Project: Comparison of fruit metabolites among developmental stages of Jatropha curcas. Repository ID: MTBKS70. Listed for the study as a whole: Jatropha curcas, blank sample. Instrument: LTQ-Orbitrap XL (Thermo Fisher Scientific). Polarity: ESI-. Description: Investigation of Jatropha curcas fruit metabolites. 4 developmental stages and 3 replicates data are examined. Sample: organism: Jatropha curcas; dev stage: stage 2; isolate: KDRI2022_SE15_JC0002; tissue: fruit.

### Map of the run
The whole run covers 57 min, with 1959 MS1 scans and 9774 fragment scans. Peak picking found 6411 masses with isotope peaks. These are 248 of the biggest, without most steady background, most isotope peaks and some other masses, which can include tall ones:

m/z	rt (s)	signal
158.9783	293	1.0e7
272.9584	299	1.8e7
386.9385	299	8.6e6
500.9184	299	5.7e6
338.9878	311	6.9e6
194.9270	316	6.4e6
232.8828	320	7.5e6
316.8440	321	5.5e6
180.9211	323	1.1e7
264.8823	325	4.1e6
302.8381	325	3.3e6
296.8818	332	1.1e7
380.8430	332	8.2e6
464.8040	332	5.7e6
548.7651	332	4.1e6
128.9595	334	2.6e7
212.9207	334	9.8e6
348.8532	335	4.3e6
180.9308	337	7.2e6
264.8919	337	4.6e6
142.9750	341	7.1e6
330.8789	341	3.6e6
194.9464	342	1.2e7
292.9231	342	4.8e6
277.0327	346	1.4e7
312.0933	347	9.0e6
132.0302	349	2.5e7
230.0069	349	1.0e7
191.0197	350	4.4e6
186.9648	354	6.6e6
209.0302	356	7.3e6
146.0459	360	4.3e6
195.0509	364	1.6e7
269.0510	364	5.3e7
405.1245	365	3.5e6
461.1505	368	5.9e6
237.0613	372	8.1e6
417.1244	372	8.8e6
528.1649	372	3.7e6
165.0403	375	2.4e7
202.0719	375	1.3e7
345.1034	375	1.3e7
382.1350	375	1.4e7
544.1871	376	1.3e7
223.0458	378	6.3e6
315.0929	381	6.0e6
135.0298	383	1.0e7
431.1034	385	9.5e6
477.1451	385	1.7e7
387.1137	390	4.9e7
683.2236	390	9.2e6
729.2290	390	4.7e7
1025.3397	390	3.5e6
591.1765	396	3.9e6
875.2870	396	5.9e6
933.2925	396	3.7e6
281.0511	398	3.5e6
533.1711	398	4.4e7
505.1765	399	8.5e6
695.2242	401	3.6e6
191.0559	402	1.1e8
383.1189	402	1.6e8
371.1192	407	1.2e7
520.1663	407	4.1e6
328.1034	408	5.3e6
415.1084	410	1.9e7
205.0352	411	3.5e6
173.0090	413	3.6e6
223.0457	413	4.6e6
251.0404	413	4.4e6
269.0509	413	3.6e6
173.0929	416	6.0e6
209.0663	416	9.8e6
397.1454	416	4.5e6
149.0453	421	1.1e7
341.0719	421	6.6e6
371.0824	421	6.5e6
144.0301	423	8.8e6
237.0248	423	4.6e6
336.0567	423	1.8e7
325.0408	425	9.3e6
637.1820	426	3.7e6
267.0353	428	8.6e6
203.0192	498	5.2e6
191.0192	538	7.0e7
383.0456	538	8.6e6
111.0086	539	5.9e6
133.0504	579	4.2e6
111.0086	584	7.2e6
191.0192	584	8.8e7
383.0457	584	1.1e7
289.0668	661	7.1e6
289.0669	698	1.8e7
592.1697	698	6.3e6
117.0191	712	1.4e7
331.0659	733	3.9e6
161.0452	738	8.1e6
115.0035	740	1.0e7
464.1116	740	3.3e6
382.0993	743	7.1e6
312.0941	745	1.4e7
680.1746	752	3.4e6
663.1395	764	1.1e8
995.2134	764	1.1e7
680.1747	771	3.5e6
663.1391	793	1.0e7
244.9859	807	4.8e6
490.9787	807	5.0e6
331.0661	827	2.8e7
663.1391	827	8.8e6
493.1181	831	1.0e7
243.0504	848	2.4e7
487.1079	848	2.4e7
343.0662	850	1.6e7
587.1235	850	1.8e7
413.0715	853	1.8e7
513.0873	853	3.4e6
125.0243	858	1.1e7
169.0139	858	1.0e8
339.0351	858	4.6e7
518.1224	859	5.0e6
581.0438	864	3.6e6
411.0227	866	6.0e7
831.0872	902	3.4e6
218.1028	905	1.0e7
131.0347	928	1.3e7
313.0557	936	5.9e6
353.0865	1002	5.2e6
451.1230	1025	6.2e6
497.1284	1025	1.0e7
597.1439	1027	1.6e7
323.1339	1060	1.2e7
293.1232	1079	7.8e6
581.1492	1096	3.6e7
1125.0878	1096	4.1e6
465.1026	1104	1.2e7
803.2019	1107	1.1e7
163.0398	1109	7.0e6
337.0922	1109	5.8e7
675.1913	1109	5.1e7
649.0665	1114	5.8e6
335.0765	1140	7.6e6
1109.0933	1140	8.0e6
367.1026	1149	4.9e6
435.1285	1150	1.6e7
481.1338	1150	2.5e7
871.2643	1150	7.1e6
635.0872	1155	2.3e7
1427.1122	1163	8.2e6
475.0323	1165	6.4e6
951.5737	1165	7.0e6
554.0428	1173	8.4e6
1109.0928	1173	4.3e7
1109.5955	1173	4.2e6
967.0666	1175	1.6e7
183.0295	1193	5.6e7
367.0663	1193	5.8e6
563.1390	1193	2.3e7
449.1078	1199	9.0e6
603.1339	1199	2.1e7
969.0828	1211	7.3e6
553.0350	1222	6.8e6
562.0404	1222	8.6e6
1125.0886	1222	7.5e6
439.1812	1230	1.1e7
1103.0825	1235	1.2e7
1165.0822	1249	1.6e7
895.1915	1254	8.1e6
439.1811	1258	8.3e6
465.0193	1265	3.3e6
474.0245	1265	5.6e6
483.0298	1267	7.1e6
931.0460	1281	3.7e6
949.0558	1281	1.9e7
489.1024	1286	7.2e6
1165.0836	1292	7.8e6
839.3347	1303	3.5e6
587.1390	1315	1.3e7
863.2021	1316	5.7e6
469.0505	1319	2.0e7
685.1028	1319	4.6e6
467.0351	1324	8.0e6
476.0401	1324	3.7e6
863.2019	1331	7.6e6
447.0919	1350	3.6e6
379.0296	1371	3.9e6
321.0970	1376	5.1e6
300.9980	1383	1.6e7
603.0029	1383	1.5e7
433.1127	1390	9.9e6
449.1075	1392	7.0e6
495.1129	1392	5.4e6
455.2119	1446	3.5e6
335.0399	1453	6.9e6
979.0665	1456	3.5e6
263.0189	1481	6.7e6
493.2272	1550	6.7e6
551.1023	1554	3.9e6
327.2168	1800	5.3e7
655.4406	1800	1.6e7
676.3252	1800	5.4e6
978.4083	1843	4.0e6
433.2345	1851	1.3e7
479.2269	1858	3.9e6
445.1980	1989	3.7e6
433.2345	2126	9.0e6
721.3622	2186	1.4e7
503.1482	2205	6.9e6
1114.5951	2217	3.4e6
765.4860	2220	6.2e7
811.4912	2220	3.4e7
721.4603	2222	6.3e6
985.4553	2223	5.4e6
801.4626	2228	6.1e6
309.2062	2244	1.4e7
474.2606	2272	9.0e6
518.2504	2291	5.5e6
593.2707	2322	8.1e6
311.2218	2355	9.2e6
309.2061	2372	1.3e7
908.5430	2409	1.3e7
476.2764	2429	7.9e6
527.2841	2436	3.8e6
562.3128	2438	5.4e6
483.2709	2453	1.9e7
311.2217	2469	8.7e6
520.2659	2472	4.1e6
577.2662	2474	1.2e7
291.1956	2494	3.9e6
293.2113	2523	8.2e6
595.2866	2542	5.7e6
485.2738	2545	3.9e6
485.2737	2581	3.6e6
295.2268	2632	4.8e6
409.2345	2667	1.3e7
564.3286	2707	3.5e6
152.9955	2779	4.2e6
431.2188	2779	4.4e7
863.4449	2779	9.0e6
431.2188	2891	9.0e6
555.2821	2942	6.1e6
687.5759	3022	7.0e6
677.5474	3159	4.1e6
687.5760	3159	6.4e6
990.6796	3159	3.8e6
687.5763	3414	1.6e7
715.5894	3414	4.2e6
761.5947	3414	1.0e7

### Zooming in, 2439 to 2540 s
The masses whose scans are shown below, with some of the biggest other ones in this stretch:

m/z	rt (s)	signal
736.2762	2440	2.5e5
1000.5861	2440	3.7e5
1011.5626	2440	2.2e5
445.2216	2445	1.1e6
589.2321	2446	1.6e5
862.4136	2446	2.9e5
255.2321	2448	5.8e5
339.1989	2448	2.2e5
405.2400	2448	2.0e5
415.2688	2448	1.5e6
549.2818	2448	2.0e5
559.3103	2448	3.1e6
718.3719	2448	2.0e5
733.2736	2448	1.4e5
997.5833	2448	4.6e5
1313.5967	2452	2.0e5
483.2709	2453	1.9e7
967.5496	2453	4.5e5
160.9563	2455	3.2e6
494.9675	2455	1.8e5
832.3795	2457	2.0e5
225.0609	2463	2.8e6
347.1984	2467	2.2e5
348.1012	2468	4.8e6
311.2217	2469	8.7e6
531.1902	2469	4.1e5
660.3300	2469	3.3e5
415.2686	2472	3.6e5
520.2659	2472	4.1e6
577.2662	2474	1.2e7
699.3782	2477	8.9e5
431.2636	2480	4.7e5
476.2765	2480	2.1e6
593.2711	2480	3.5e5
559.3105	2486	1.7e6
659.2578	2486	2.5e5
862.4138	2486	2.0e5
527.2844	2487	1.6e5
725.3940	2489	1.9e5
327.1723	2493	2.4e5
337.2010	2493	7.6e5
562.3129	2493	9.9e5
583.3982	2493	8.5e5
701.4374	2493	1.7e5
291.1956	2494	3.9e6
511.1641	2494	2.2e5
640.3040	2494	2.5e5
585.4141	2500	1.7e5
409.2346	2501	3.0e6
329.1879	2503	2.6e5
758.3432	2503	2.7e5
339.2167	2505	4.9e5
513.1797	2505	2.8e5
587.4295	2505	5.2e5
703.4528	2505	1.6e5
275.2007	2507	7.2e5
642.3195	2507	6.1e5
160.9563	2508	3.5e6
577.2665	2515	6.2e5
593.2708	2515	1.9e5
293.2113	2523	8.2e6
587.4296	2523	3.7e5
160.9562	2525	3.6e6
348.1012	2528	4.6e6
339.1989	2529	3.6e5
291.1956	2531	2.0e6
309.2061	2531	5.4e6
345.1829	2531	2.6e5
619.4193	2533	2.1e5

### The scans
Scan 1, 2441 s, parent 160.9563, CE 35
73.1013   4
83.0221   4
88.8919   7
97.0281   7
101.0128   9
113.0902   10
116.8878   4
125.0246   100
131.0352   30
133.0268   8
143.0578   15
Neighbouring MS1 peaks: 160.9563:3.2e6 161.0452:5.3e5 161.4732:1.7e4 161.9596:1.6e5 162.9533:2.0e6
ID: Best ion formula, uncertain: C6H3Cl2O-. A better scan would help confirm this. Much of the strong signal is not assigned to this ion.

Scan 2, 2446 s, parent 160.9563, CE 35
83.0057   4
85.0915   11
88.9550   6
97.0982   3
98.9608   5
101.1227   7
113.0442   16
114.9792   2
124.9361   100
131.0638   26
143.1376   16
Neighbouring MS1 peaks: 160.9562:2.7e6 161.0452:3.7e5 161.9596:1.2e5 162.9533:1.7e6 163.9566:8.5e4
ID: Best ion formula, uncertain: C6H3Cl2O-. A better scan would help confirm this.

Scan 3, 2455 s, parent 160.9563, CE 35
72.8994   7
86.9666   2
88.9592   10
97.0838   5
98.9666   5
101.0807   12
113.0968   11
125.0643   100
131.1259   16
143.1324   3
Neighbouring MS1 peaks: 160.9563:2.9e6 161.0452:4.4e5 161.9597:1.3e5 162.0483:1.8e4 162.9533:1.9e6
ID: Best ion formula, uncertain: C6H3Cl2O-. A better scan would help confirm this. Much of the strong signal is not assigned to this ion.

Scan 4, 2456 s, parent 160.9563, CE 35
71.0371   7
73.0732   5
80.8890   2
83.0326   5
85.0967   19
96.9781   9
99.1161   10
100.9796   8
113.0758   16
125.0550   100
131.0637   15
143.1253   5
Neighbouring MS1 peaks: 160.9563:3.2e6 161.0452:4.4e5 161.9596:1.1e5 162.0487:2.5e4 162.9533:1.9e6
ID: The ion is C6H3Cl2O-. Possibly formed in the source. Much of the strong signal is not assigned to this ion.

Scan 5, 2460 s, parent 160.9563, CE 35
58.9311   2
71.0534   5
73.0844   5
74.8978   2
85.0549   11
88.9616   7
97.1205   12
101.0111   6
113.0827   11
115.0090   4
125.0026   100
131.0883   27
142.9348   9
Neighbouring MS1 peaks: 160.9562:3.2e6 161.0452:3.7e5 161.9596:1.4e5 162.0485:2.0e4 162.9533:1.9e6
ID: The ion is C6H3Cl2O-. Possibly formed in the source. Much of the strong signal is not assigned to this ion.

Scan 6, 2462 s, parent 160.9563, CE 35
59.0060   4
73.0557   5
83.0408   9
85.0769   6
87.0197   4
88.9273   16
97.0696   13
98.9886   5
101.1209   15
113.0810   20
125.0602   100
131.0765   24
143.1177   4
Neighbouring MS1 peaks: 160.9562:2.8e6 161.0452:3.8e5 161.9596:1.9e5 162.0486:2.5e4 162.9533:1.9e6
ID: The ion is C6H3Cl2O-. Possibly formed in the source. Much of the strong signal is not assigned to this ion.

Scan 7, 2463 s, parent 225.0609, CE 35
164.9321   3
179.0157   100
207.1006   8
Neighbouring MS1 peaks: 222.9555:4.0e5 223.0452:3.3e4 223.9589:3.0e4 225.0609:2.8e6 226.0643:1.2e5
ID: Best ion formula, uncertain: C7H13O8-. A better scan would help confirm this. Much of the strong signal is not assigned to this ion.

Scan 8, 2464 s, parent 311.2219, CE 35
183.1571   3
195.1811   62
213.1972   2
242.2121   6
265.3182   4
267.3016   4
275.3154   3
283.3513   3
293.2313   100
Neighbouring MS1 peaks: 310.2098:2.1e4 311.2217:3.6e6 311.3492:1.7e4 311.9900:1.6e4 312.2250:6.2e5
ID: Best ion formula, uncertain: C18H31O4-. A better scan would help confirm this. Much of the strong signal is not assigned to this ion.

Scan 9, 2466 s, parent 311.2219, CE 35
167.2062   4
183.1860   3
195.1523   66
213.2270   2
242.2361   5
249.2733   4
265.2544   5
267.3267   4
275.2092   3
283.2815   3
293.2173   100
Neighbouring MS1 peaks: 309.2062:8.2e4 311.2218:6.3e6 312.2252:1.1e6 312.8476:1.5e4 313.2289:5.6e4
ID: The ion is C18H31O4-. A better scan would help confirm this. Much of the strong signal is not assigned to this ion.

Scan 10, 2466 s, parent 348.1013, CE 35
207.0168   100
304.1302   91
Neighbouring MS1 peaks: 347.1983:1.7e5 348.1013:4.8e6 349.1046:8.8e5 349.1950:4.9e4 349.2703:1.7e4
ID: Tentatively Ampicillin, CC1(C)SC2C(NC(=O)C(N)c3ccccc3)C(=O)N2C1C(=O)O or a related isomer (C16H19N3O4S, [M-H]-). A better scan would help confirm this. (p = 0.68).
Assigned peaks: m/z 304.1302 C15H18N3O4-

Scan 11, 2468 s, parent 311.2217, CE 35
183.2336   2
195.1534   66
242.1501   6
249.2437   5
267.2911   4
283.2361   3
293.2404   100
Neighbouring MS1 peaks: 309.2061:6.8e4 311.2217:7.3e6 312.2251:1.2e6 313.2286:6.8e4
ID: Best ion formula, uncertain: C18H31O4-. A better scan would help confirm this. Much of the strong signal is not assigned to this ion.

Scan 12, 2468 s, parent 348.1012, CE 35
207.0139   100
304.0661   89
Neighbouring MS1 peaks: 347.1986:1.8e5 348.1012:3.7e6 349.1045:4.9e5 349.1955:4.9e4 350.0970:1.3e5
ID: Tentatively Ampicillin, CC1(C)SC2C(NC(=O)C(N)c3ccccc3)C(=O)N2C1C(=O)O or a related isomer (C16H19N3O4S, [M-H]-). A better scan would help confirm this. (p = 0.68).
Assigned peaks: m/z 304.0661 C15H14NO4S- | m/z 207.0139 C10H7O3S-

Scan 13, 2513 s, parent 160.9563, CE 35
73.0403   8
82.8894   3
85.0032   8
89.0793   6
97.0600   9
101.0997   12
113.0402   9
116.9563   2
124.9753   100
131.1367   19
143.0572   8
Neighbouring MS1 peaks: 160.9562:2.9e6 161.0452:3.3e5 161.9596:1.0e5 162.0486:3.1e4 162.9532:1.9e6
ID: The ion is C6H3Cl2O-. A better scan would help confirm this. Much of the strong signal is not assigned to this ion.

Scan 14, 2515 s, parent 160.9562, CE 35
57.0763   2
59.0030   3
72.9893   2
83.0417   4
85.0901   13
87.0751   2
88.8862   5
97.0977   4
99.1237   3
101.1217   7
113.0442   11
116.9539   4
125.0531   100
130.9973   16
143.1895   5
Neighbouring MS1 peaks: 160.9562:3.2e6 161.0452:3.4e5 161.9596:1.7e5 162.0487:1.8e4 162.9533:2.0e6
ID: The ion is C6H3Cl2O-. A better scan would help confirm this. Much of the strong signal is not assigned to this ion.

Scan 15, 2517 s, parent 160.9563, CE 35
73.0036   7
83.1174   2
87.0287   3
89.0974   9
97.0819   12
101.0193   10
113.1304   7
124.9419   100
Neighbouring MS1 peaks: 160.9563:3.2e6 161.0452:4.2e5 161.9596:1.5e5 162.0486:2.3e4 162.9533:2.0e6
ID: The ion is C6H3Cl2O-. A better scan would help confirm this. Much of the strong signal is not assigned to this ion.

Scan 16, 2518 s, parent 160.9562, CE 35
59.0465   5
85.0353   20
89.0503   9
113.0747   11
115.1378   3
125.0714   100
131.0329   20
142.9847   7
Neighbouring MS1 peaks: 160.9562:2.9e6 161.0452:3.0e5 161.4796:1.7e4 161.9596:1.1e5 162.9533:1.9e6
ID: The ion is C6H3Cl2O-. A better scan would help confirm this. Much of the strong signal is not assigned to this ion.

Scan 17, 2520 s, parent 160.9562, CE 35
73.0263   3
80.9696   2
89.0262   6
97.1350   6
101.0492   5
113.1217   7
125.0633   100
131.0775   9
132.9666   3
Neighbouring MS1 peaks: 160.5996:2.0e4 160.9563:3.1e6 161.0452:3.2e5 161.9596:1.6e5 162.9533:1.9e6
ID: The ion is C6H3Cl2O-. A better scan would help confirm this. Much of the strong signal is not assigned to this ion.

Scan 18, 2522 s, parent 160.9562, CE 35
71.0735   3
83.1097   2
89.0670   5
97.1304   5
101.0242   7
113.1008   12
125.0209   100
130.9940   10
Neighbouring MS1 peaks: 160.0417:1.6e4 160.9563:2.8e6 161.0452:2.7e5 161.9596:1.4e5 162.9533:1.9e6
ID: The ion is C6H3Cl2O-. A better scan would help confirm this. Much of the strong signal is not assigned to this ion.

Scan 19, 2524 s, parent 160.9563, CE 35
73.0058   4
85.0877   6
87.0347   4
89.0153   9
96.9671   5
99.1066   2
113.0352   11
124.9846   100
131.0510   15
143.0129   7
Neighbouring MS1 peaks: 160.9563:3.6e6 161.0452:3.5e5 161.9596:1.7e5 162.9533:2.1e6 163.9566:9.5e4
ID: The ion is C6H3Cl2O-. A better scan would help confirm this. Much of the strong signal is not assigned to this ion.

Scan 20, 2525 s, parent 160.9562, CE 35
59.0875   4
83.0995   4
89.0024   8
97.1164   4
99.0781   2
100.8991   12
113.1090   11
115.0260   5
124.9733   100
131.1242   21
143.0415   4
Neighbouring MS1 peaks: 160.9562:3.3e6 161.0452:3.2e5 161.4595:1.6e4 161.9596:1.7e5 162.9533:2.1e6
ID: The ion is C6H3Cl2O-. A better scan would help confirm this. Much of the strong signal is not assigned to this ion.

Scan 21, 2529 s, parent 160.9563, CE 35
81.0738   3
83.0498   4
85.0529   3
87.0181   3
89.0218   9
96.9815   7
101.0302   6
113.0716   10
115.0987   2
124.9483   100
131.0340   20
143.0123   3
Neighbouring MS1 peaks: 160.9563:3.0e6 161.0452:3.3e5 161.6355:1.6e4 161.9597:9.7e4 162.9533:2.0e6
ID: The ion is C6H3Cl2O-. A better scan would help confirm this. Much of the strong signal is not assigned to this ion.

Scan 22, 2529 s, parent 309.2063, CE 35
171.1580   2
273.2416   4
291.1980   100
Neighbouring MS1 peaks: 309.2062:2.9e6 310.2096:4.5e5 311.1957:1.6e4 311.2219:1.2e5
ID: Best ion formula, uncertain: C18H29O4-. (p = 0.86).
Assigned peaks: m/z 291.1980 C18H27O3-

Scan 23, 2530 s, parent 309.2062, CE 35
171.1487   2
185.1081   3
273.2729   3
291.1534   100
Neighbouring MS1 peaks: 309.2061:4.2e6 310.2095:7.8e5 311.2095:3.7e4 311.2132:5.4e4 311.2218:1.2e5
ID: Best ion formula, uncertain: C18H29O4-. A better scan would help confirm this. Much of the strong signal is not assigned to this ion.

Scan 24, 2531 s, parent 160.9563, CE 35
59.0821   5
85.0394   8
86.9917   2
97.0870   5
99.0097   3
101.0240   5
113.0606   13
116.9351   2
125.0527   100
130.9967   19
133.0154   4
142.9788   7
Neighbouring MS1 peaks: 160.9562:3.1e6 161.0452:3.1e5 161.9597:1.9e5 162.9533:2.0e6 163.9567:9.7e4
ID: The ion is C6H3Cl2O-. A better scan would help confirm this. Much of the strong signal is not assigned to this ion.

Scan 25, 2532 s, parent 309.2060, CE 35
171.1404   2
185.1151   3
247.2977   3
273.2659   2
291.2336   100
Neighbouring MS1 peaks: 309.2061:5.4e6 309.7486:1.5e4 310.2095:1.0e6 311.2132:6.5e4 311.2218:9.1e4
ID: Best ion formula, uncertain: C18H29O4-. A better scan would help confirm this. Much of the strong signal is not assigned to this ion.

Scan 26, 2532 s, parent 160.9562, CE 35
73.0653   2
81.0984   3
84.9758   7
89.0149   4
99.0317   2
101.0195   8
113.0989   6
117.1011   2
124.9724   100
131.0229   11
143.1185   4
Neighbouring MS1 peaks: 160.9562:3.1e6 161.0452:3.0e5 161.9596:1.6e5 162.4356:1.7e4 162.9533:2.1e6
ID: Best ion formula, uncertain: C6H3Cl2O-. Possibly formed in the source. Much of the strong signal is not assigned to this ion.

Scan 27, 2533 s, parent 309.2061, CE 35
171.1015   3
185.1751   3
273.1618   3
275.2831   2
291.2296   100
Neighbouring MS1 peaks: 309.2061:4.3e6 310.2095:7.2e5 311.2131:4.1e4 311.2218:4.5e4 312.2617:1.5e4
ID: Best ion formula, uncertain: C18H29O4-. A better scan would help confirm this. Much of the strong signal is not assigned to this ion.

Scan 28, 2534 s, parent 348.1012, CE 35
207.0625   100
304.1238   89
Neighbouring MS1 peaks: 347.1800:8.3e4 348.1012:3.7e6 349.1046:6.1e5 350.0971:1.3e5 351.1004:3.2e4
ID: Best ion formula, uncertain: C16H18N3O4S-. A better scan would help confirm this. Much of the strong signal is not assigned to this ion.

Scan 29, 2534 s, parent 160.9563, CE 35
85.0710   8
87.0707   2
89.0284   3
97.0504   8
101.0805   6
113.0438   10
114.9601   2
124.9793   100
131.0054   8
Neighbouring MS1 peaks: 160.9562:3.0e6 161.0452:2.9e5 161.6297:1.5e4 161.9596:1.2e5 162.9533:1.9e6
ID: Best ion formula, uncertain: C6H3Cl2O-. (p = 0.63).
Ranked candidates for C6H4Cl2O [M-H]-: 3,4-Dichlorophenol, Oc1ccc(Cl)c(Cl)c1 (29%) | 2,5-Dichlorophenol, Oc1cc(Cl)ccc1Cl (5%) | 2,3-Dichlorophenol, Oc1cccc(Cl)c1Cl (4%) | 2,4-Dichlorophenol, Oc1ccc(Cl)cc1Cl (3%) | not listed (59%)

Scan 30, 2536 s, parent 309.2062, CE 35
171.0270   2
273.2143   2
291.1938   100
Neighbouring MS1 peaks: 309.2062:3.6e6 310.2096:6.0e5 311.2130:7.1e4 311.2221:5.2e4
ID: Best ion formula, uncertain: C18H29O4-. A better scan would help confirm this. (p = 0.84).
Assigned peaks: m/z 291.1938 C18H27O3-

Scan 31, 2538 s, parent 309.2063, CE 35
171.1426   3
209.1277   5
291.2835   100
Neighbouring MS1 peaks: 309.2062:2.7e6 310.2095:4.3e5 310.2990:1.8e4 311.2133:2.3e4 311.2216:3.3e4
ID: Best ion formula, uncertain: C18H29O4-. A better scan would help confirm this. Much of the strong signal is not assigned to this ion.

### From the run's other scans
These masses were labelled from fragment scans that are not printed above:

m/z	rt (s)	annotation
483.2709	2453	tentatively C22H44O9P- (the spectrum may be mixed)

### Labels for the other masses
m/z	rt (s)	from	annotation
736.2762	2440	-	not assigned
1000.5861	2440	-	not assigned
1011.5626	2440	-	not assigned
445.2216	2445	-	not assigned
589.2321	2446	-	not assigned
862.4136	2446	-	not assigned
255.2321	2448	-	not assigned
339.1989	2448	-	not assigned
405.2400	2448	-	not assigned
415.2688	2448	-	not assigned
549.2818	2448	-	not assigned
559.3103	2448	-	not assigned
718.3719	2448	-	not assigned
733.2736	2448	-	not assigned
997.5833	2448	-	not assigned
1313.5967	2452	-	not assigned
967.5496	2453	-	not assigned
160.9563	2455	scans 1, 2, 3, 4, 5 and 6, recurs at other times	tentatively C6H3Cl2O- (the spectrum may be mixed) (perhaps background, or a peak's tail)
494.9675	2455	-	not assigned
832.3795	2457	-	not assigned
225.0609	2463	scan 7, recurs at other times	tentatively C7H13O8- (the spectrum may be mixed) (perhaps background, or a peak's tail)
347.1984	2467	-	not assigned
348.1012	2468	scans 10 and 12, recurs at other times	tentatively Ampicillin or an isomer, C16H19N3O4S [M-H]- (perhaps background, or a peak's tail)
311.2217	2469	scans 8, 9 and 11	tentatively C18H31O4- (the spectrum may be mixed)
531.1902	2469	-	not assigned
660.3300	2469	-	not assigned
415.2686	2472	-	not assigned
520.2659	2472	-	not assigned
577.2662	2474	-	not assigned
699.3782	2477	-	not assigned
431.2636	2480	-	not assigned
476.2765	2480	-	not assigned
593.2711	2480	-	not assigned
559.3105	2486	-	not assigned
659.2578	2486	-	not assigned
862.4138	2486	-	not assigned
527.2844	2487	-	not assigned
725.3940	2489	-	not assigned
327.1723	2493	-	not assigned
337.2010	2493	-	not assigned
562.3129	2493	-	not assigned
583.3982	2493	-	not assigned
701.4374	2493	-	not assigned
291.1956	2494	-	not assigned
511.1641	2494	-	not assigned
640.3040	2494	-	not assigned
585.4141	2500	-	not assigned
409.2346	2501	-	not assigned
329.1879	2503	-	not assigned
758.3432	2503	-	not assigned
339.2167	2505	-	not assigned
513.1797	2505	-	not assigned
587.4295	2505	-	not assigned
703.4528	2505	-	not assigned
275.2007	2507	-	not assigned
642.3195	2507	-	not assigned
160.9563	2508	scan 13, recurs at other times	probably C6H3Cl2O- (the spectrum may be mixed) (perhaps background, or a peak's tail)
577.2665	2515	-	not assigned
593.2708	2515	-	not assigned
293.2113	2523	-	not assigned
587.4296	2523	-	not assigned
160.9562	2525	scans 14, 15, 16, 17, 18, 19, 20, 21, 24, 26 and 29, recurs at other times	probably C6H3Cl2O- (the spectrum may be mixed) (perhaps background, or a peak's tail)
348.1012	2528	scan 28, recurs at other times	tentatively C16H18N3O4S- (the spectrum may be mixed) (perhaps background, or a peak's tail)
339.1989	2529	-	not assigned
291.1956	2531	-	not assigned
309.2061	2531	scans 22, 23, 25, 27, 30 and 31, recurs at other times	tentatively C18H29O4- (perhaps background, or a peak's tail)
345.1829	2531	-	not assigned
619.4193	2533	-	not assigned